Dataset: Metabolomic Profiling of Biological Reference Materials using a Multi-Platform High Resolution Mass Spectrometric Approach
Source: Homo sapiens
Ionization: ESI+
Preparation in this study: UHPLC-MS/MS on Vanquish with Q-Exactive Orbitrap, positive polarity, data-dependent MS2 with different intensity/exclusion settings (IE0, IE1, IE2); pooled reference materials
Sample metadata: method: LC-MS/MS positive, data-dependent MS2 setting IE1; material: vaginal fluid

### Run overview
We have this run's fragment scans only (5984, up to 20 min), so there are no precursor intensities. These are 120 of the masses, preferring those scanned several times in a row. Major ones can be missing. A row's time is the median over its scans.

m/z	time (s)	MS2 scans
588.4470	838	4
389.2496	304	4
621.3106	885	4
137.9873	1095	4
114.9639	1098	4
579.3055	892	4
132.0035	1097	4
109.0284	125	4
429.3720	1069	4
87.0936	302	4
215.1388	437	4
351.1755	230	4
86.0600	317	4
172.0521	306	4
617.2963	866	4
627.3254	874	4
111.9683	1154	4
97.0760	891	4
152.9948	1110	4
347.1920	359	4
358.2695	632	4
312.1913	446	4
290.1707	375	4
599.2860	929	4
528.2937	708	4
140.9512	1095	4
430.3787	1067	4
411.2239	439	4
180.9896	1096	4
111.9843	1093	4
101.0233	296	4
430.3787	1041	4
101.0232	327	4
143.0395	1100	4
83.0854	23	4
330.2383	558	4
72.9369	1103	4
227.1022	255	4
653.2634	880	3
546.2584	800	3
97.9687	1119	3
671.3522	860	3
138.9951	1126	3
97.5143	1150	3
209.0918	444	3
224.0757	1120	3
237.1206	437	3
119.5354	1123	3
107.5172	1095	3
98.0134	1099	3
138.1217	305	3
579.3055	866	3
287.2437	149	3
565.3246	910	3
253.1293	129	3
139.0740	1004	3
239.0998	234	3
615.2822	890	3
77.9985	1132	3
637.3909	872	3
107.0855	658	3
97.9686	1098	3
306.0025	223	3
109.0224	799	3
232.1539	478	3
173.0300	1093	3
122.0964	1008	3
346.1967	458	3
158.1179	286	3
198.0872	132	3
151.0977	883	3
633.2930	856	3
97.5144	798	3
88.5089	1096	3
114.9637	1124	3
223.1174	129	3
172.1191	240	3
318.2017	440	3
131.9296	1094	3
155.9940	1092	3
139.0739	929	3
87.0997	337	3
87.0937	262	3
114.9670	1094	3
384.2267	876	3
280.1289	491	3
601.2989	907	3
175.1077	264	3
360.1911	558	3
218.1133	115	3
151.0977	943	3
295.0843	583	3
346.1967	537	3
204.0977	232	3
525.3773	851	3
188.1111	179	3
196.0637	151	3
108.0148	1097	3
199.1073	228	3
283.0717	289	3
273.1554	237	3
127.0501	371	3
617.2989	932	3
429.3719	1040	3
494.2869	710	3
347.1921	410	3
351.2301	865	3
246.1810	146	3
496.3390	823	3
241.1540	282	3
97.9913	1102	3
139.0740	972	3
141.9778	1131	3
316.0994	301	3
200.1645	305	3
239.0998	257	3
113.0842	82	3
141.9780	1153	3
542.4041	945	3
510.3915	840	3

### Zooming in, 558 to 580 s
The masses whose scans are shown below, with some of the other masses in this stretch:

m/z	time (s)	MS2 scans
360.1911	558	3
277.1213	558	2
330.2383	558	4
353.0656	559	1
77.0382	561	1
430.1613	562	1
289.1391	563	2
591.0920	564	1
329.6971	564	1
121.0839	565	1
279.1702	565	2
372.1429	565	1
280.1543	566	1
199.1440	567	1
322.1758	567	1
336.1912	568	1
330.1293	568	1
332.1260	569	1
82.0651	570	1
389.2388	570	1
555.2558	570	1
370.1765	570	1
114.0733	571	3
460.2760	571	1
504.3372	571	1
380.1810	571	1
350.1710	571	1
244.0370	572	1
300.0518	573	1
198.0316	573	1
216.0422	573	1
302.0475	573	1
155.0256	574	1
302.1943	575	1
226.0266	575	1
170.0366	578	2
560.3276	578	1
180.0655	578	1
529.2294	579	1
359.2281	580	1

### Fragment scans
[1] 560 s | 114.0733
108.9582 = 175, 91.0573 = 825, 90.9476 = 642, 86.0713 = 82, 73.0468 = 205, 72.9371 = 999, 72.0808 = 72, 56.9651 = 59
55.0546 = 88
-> Not annotated.

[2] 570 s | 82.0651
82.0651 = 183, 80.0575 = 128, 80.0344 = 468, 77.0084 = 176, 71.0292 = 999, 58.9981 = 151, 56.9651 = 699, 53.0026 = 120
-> Ion formula C5H8N+; adduct and structure open. Another ion of the same compound would help confirm this. Some main peaks are unassigned, so the spectrum may be mixed.

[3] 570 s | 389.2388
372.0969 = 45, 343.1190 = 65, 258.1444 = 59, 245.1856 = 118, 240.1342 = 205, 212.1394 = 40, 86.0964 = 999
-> Assigned product ions: 245.1856 C12H25N2O3+, 240.1342 C11H18N3O3+, 86.0964 C5H12N+. Likely formula C17H32N4O6 ([M+H]+, ion C17H33N4O6+). Class: Polypeptides.

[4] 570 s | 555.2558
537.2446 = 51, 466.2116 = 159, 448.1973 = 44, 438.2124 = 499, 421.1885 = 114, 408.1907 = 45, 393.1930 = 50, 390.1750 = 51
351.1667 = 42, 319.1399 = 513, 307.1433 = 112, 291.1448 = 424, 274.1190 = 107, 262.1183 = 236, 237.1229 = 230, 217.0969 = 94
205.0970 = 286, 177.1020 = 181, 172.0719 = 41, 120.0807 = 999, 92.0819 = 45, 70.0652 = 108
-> Likely formula C27H34N6O7 ([M+H]+, ion C27H35N6O7+). Class: Polypeptides.

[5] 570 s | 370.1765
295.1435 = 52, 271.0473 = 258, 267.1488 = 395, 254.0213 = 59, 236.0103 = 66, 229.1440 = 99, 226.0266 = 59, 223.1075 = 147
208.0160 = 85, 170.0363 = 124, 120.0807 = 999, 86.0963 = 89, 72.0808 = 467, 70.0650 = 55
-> Low-mass fragments fit 120.0807 C8H10N+, 86.0963 C5H12N+, 72.0808 C4H10N+, 70.0650 C4H8N+. Commonly read as 120.0807 (phenylalanine immonium), though other structures fit. Tentative formulas, best first: C20H24N3O4+ 0.19.

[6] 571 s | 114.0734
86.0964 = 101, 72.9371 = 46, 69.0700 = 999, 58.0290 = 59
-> Unknown.

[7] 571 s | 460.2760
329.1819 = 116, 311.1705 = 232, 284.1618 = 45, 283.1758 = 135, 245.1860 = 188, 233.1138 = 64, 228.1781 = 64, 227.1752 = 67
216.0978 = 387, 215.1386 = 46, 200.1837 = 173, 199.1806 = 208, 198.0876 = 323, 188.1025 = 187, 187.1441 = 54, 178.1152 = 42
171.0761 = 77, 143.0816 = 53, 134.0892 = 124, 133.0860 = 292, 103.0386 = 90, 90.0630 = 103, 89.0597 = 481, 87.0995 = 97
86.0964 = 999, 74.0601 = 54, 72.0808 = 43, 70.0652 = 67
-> Fragment formulas: 89.0597 C4H9O2+, 86.0964 C5H12N+. Tentative composition C20H38N5O7+.

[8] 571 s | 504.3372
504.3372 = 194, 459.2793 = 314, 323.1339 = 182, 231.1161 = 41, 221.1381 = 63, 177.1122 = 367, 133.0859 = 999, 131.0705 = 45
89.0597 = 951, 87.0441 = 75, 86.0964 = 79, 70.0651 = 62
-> Neutral losses: C2H7N to 459.2793. Fragments: 177.1122 C8H17O4+, 133.0859 C6H13O3+, 89.0597 C4H9O2+. Tentatively CCOCCOCCOCCOCCOCCOCCOCCOCCOCCOCCO (C22H46O11, [M+NH4]+). Class: Organooxygen compounds.
Ranked candidates for C22H46O11 [M+NH4]+:
  CCOCCOCCOCCOCCOCCOCCOCCOCCOCCOCCO, p=0.63
  OCCOCCOCCOCCOCCCCOCCOCCOCCOCCOCCO, p=0.03
  something else, p=0.34

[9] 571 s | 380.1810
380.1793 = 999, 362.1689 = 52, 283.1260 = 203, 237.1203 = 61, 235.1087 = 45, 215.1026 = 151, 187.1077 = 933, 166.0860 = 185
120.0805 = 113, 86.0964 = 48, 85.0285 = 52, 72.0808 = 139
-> Fragment formulas: 283.1260 C11H20N2NaO5+, 187.1077 C8H15N2O3+. Tentative composition C16H27N3NaO6+.

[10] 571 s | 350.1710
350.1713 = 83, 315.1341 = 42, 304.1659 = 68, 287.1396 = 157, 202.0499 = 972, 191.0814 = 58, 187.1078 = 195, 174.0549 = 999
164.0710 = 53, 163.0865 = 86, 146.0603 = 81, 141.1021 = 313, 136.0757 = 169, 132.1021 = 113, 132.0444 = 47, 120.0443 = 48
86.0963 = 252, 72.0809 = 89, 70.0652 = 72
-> Likely formula C17H23N3O5 ([M+H]+, ion C17H24N3O5+). Class: Carboxylic acids and derivatives.
Ranked candidates for C17H23N3O5 [M+H]+:
  CCC(C)C(NC(=O)C(N)CC(=O)c1ccccc1NC=O)C(=O)O, p=0.33
  CC(C)CC(NC(=O)C(N)CC(=O)c1ccccc1NC=O)C(=O)O (in silico), p=0.04
  something else, p=0.63

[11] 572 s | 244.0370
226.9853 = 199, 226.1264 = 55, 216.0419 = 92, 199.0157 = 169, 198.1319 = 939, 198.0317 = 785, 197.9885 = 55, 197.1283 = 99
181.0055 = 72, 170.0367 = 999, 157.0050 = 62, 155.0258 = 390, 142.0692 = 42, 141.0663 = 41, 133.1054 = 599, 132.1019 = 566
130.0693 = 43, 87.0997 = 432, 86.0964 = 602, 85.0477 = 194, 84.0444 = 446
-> Neutral losses: CH3NO to 199.0157, CH2O2 to 198.0317, C2H2O3 to 170.0367. Ion formula C10H11ClNO4+; adduct and structure open. Another ion of the same compound would help confirm this. Some main peaks are unassigned, so the spectrum may be mixed.

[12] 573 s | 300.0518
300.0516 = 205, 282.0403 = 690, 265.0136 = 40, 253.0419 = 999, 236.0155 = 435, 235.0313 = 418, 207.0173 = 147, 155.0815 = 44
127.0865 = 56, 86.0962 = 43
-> Neutral losses: H2O to 282.0403.

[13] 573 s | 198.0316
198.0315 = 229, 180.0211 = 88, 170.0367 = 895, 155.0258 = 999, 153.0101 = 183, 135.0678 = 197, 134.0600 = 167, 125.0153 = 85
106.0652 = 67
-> Peaks explained: 170.0367 C8H9ClNO+, 155.0258 C8H8ClO+, 153.0101 C8H6ClO+. Ion formula C9H9ClNO2+; adduct and structure open.

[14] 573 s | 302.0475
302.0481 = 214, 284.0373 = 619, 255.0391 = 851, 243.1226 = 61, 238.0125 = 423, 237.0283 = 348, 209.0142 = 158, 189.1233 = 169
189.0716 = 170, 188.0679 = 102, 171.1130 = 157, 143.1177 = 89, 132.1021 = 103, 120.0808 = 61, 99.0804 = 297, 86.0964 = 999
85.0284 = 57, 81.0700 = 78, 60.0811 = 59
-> Neutral losses: H2O to 284.0373. Low-mass fragments fit 99.0804 C6H11O+, 86.0964 C5H12N+, 85.0284 C4H5O2+, 81.0700 C6H9+, 60.0811 C3H10N+. Commonly read as 86.0964 (leucine or isoleucine immonium), though other structures fit.

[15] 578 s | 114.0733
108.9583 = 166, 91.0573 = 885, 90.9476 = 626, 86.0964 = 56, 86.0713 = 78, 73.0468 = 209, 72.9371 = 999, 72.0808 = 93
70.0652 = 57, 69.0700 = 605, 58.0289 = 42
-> No confident match or formula.

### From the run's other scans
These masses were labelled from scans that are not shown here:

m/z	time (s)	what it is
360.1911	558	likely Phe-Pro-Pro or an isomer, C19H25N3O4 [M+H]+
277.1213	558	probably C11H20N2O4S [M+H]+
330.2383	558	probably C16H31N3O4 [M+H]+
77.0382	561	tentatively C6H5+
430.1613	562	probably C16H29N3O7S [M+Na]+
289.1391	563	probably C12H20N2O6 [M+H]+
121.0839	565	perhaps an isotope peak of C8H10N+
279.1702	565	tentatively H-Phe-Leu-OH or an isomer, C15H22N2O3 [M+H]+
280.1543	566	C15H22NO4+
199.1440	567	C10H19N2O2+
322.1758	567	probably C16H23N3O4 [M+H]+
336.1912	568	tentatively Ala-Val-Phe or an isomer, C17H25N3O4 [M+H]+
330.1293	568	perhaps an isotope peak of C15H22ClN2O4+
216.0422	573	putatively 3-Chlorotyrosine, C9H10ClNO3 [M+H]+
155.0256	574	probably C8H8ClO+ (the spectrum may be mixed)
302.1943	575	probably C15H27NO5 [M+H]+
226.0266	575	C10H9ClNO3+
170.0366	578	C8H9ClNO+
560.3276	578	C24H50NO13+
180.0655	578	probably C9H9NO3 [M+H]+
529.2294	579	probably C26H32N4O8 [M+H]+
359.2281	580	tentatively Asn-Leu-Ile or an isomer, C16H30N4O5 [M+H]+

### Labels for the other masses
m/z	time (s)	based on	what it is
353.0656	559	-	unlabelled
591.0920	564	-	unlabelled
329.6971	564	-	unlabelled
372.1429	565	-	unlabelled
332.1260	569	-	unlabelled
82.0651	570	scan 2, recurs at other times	probably C5H8N+ (the spectrum may be mixed) (perhaps background, or a peak's tail)
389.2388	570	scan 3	probably C17H32N4O6 [M+H]+
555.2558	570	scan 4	probably C27H34N6O7 [M+H]+
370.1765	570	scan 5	unlabelled
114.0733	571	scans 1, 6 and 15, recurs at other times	unlabelled (perhaps background, or a peak's tail)
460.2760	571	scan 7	tentatively C20H38N5O7+
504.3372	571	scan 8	tentatively CCOCCOCCOCCOCCOCCOCCOCCOCCOCCOCCO, C22H46O11 [M+NH4]+, usually a lab contaminant
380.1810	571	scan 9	tentatively C16H27N3NaO6+
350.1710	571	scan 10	probably C17H23N3O5 [M+H]+
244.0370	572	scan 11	probably C10H11ClNO4+ (the spectrum may be mixed)
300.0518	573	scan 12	unlabelled
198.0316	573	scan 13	C9H9ClNO2+
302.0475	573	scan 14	unlabelled